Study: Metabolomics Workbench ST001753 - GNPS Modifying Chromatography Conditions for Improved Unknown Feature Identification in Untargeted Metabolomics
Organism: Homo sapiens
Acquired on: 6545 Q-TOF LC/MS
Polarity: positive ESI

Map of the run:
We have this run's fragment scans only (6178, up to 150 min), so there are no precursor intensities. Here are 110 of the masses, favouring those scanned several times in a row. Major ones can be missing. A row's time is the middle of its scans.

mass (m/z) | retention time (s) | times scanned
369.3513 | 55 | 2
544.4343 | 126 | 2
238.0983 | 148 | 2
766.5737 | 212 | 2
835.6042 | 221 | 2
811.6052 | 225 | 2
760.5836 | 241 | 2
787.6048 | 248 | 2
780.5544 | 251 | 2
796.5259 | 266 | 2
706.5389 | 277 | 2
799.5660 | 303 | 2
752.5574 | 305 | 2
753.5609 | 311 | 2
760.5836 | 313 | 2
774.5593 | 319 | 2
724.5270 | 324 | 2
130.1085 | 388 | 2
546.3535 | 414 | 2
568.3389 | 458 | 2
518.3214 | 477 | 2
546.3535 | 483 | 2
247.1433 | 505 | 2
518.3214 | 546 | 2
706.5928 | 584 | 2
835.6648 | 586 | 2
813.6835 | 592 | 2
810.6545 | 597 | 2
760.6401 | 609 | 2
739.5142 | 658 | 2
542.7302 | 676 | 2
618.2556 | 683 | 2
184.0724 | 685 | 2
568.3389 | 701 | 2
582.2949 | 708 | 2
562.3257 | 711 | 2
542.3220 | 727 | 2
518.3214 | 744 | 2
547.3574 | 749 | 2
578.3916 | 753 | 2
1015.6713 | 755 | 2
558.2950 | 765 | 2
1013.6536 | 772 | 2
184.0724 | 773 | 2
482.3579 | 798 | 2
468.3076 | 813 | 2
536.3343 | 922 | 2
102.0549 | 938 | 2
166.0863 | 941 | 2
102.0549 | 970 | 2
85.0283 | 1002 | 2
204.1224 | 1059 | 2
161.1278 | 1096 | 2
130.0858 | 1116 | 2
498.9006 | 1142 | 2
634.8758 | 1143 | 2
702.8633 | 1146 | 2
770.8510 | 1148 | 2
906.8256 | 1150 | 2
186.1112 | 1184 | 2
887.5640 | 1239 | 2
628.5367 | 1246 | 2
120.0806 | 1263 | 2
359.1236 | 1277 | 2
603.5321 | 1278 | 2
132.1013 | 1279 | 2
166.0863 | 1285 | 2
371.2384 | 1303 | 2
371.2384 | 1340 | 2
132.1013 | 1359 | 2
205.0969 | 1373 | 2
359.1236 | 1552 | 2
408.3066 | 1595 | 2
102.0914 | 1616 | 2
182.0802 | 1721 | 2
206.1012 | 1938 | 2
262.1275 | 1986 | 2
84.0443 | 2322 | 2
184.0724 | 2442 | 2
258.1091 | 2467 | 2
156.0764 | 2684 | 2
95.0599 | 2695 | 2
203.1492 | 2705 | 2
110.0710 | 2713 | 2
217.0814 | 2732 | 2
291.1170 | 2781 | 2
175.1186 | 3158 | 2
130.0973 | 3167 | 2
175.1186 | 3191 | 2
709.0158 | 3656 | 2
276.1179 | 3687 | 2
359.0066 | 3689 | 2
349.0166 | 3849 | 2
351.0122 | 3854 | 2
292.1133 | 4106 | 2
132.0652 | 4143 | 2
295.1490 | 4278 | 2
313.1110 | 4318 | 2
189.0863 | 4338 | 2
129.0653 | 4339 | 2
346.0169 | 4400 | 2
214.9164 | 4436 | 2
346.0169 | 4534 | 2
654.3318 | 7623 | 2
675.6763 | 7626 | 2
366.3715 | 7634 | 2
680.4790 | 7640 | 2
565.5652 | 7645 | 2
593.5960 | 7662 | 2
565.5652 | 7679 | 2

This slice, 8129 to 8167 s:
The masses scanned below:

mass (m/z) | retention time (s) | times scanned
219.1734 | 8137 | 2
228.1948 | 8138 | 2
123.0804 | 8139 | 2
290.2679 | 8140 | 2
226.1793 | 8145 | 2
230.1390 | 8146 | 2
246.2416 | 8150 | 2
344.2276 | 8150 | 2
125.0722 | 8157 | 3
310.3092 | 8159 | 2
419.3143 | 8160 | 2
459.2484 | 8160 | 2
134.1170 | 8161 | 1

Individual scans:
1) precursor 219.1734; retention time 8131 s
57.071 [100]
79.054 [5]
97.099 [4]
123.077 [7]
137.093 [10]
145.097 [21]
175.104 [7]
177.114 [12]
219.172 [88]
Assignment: The ion is C15H23O+. This scan alone may not settle the call. Confidence 0.94.
Annotated peaks:
- 57.071 C4H9+
- 79.054 C6H7+
- 219.172 C15H23O+ precursor
Candidates for C15H22O [M+H]+, with the chance of each:
- 3,5-Di-tert-butylbenzaldehyde, CC(C)(C)c1cc(C=O)cc(C(C)(C)C)c1: 0.40
- none of these: 0.60

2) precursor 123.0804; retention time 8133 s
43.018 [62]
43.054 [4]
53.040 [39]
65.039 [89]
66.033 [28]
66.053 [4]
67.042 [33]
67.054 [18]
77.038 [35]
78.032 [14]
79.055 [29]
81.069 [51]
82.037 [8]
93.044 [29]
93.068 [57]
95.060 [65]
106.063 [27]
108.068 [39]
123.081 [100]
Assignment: Ion formula probably C8H11O+.

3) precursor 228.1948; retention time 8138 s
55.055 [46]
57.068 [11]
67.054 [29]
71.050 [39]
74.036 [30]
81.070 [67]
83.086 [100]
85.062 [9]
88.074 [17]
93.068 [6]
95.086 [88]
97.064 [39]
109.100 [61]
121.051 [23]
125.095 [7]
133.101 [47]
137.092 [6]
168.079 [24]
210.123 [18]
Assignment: The ion is C13H26NO2+. Confidence 1.00.
Annotated peaks:
- 55.055 C4H7+
- 67.054 C5H7+
- 81.070 C6H9+
- 83.086 C6H11+
- 95.086 C7H11+
- 97.064 C6H9O+
- 125.095 C8H13O+
- 133.101 C10H13+

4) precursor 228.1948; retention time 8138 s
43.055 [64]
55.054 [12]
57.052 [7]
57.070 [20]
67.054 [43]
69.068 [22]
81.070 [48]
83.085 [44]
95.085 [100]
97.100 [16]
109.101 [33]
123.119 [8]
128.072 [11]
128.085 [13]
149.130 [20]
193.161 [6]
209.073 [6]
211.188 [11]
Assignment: The ion is C13H26NO2+. Confidence 1.00.
Annotated peaks:
- 43.055 C3H7+
- 55.054 C4H7+
- 57.070 C4H9+
- 67.054 C5H7+
- 81.070 C6H9+
- 83.085 C6H11+
- 95.085 C7H11+
- 109.101 C8H13+

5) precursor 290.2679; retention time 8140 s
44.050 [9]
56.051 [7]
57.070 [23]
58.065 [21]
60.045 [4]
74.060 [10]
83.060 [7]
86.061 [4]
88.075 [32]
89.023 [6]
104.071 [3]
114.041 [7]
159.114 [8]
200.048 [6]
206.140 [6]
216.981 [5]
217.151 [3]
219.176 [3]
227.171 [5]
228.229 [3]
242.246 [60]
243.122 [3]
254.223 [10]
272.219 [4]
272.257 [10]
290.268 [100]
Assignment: The ion is C16H36NO3+. Confidence 0.99.
Annotated peaks:
- 44.050 C2H6N+
- 57.070 C4H9+
- 58.065 C3H8N+
- 60.045 C2H6NO+
- 74.060 C3H8NO+
- 86.061 C4H8NO+
- 88.075 C4H10NO+
- 89.023 C3H5O3+
- 104.071 C4H10NO2+
- 242.246 C15H32NO+
- 272.257 C16H34NO2+
- 290.268 C16H36NO3+ precursor

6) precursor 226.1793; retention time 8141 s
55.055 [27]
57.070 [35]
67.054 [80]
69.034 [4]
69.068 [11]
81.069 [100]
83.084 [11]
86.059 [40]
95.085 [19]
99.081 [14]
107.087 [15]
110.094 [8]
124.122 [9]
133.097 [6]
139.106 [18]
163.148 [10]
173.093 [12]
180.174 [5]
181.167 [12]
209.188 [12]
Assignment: Ion C13H24NO2+, likely [M+H]+ of C13H23NO2; structure open. Confidence 0.72.
Annotated peaks:
- 55.055 C4H7+
- 57.070 C4H9+
- 67.054 C5H7+
- 69.034 C4H5O+
- 81.069 C6H9+
- 86.059 C4H8NO+
- 95.085 C7H11+
- 99.081 C6H11O+
- 163.148 C12H19+
- 180.174 C12H22N+

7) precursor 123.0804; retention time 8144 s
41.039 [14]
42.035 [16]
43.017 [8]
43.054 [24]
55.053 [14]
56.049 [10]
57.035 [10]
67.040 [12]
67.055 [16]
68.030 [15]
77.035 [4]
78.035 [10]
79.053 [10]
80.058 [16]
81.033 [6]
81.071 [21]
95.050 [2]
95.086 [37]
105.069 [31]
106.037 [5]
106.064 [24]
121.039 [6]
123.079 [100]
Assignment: Ion formula probably C8H11O+.

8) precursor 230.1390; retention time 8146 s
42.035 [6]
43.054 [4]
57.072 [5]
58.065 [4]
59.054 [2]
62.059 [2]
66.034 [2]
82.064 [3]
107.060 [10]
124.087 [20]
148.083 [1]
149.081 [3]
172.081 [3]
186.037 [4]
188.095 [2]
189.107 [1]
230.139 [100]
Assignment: Ion formula probably C12H16N5+. This spectrum alone may not be enough to confirm it. Confidence 0.78.
Annotated peaks:
- 43.054 C3H7+
- 58.065 C3H8N+
- 66.034 C4H4N+
- 82.064 C5H8N+
- 107.060 C6H7N2+
- 124.087 C6H10N3+
- 230.139 C12H16N5+ precursor

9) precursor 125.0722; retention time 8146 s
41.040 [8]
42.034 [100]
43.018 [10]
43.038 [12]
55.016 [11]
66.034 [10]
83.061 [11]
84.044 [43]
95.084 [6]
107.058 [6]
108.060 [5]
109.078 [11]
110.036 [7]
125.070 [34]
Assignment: Precursor loses C2H2O to 83.061. Small ions: 84.044 C4H6NO+, 83.061 C4H7N2+, 66.034 C4H4N+, 43.018 C2H3O+, 42.034 C2H4N+. Possible markers: 84.044 (glutamate or glutamine fragment). Formula: undetermined. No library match.

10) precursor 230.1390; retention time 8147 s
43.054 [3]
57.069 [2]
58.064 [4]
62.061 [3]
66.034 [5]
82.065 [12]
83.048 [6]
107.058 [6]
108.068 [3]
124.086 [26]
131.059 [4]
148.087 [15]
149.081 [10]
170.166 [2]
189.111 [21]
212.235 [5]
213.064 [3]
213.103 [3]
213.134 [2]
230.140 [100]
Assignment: Ion formula probably C12H16N5+. Confidence 0.67.
Annotated peaks:
- 43.054 C3H7+
- 58.064 C3H8N+
- 66.034 C4H4N+
- 82.065 C5H8N+
- 108.068 C6H8N2+•
- 124.086 C6H10N3+
- 148.087 C8H10N3+
- 149.081 C7H9N4+
- 230.140 C12H16N5+ precursor

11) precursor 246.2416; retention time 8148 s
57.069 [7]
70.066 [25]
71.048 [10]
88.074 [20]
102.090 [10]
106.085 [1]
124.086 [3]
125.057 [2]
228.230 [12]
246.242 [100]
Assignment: The ion is C14H32NO2+. This scan alone may not settle the call. Confidence 0.96.
Annotated peaks:
- 70.066 C4H8N+
- 71.048 C4H7O+
- 228.230 C14H30NO+
- 246.242 C14H32NO2+ precursor

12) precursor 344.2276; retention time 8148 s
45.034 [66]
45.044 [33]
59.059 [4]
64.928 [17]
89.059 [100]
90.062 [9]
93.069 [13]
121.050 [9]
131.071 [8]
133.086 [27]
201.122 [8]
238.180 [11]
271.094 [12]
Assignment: C14H30O8, seen as [M+NH4]+; assigned to heptaethylene glycol, OCCOCCOCCOCCOCCOCCOCCO. Confidence 0.93. Likely class: Organooxygen compounds.
Annotated peaks:
- 45.034 C2H5O+
- 89.059 C4H9O2+ (piece *CCOCCO)
- 93.069 C7H9+
- 121.050 C4H9O4+
- 131.071 C6H11O3+
- 133.086 C6H13O3+ (piece *CCOCCOCCO)
Candidates for C14H30O8 [M+NH4]+, with the chance of each:
- heptaethylene glycol, OCCOCCOCCOCCOCCOCCOCCO: 0.93
- none of these: 0.07

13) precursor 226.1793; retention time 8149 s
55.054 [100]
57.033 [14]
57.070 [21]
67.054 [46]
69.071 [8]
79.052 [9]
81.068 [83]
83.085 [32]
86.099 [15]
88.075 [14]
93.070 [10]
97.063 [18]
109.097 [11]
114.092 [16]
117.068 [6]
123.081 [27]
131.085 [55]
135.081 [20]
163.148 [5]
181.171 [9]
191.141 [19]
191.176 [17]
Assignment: The ion is C13H24NO2+. Confidence 0.91.
Annotated peaks:
- 55.054 C4H7+
- 57.033 C3H5O+
- 57.070 C4H9+
- 67.054 C5H7+
- 83.085 C6H11+
- 88.075 C4H10NO+
- 93.070 C7H9+
- 114.092 C6H12NO+
- 123.081 C8H11O+
- 131.085 C10H11+
- 163.148 C12H19+
- 191.141 C13H19O+

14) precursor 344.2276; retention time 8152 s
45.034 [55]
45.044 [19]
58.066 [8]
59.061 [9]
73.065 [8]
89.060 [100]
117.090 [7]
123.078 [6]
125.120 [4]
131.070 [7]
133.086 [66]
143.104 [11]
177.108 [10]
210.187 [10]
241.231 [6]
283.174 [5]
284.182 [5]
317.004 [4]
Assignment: C14H30O8, seen as [M+NH4]+; assigned to heptaethylene glycol, OCCOCCOCCOCCOCCOCCOCCO. Confidence 0.94. Likely class: Organooxygen compounds.
Annotated peaks:
- 45.034 C2H5O+
- 73.065 C4H9O+
- 89.060 C4H9O2+ (piece *CCOCCO)
- 117.090 C6H13O2+
- 131.070 C6H11O3+
- 133.086 C6H13O3+ (piece *CCOCCOCCO)
- 283.174 C12H27O7+ (piece *OCCOCCOCCOCCOCCOCCO)
Candidates for C14H30O8 [M+NH4]+, with the chance of each:
- heptaethylene glycol, OCCOCCOCCOCCOCCOCCOCCO: 0.94
- none of these: 0.06

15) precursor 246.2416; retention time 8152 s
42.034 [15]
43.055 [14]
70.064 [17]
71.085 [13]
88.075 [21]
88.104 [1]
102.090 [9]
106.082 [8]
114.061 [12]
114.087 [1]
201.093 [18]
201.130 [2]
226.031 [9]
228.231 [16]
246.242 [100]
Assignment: The ion is C14H32NO2+. Confidence 0.98.
Annotated peaks:
- 42.034 C2H4N+
- 43.055 C3H7+
- 71.085 C5H11+
- 88.075 C4H10NO+
- 228.231 C14H30NO+
- 246.242 C14H32NO2+ precursor

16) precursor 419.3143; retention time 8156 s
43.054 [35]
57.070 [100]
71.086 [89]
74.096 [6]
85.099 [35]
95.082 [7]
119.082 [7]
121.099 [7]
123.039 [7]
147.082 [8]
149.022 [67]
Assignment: Ion C26H43O4+, likely [M+H]+ of C26H42O4; structure open. Confidence 0.98. Likely class: Benzene and substituted derivatives.
Annotated peaks:
- 43.054 C3H7+
- 57.070 C4H9+
- 71.086 C5H11+
- 149.022 C8H5O3+

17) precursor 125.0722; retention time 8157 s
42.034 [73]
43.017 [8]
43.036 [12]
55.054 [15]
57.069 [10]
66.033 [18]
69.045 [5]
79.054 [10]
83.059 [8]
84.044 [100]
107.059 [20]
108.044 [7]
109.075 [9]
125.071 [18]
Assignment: The ion is C6H9N2O+. Confidence 0.91.
Annotated peaks:
- 42.034 C2H4N+
- 43.017 C2H3O+
- 55.054 C4H7+
- 57.069 C4H9+
- 66.033 C4H4N+
- 69.045 C3H5N2+
- 84.044 C4H6NO+
- 107.059 C6H7N2+
- 108.044 C6H6NO+
- 125.071 C6H9N2O+ precursor

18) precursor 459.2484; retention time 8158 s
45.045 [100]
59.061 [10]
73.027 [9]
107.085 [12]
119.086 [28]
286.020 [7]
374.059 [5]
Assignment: Small ions: 119.086 C9H11+, 107.085 C8H11+, 73.027 C3H5O2+, 59.061 C2H7N2+. Formula candidates: C25H35N2O6+, score 0.23. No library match.

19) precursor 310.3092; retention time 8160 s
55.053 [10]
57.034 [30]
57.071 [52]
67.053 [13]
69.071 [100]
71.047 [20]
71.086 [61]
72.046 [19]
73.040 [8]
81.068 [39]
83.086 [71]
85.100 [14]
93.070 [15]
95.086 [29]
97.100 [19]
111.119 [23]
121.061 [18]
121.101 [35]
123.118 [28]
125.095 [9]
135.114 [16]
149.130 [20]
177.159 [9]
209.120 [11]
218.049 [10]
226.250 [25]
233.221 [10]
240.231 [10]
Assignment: Ion C20H40NO+, likely [M+H]+ of C20H39NO; structure open. Confidence 0.80.
Annotated peaks:
- 55.053 C4H7+
- 57.034 C3H5O+
- 57.071 C4H9+
- 67.053 C5H7+
- 69.071 C5H9+
- 71.086 C5H11+
- 83.086 C6H11+
- 85.100 C6H13+
- 93.070 C7H9+
- 95.086 C7H11+
- 97.100 C7H13+
- 121.101 C9H13+
- 125.095 C8H13O+
- 240.231 C15H30NO+

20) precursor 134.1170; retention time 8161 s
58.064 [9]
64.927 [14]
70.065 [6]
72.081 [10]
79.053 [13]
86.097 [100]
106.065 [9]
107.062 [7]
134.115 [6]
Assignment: Ion C6H16NO2+, likely [M+H]+ of C6H15NO2; structure open. Confidence 0.89.
Annotated peaks:
- 58.064 C3H8N+
- 70.065 C4H8N+
- 72.081 C4H10N+
- 86.097 C5H12N+

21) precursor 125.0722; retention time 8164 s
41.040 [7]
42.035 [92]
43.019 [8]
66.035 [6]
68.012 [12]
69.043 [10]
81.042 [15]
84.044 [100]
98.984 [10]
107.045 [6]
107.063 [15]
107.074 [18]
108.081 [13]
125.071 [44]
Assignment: Small ions: 43.019 C2H3O+, 42.035 C2H4N+. Formula: undetermined. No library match.

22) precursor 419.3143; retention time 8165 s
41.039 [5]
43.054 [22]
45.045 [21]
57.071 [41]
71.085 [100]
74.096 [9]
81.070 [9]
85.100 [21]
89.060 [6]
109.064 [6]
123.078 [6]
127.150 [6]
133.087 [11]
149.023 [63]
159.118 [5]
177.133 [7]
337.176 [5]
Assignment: Ion C26H43O4+, likely [M+H]+ of C26H42O4; structure open. Confidence 0.95. Likely class: Benzene and substituted derivatives.
Annotated peaks:
- 41.039 C3H5+
- 43.054 C3H7+
- 71.085 C5H11+
- 81.070 C6H9+
- 85.100 C6H13+
- 109.064 C7H9O+
- 149.023 C8H5O3+

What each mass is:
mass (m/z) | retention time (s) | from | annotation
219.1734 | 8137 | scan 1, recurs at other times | probably C15H23O+ (perhaps background, or a peak's tail)
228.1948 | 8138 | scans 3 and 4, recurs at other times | C13H26NO2+ (perhaps background, or a peak's tail)
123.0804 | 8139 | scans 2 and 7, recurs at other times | tentatively C8H11O+ (perhaps background, or a peak's tail)
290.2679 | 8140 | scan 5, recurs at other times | C16H36NO3+ (perhaps background, or a peak's tail)
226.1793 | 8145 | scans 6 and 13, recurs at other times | probably C13H23NO2 [M+H]+ (perhaps background, or a peak's tail)
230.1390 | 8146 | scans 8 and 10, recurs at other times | tentatively C12H16N5+ (perhaps background, or a peak's tail)
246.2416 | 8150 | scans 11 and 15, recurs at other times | probably C14H32NO2+ (perhaps background, or a peak's tail)
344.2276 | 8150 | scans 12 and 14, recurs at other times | heptaethylene glycol, C14H30O8 [M+NH4]+, usually a lab contaminant (perhaps background, or a peak's tail)
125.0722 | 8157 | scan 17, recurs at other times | C6H9N2O+ (perhaps background, or a peak's tail)
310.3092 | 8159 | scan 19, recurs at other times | probably C20H39NO [M+H]+ (perhaps background, or a peak's tail)
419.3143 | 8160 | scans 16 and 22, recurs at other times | probably C26H42O4 [M+H]+ (perhaps background, or a peak's tail)
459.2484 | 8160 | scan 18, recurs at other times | unknown (perhaps background, or a peak's tail)
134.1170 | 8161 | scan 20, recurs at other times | probably C6H15NO2 [M+H]+ (perhaps background, or a peak's tail)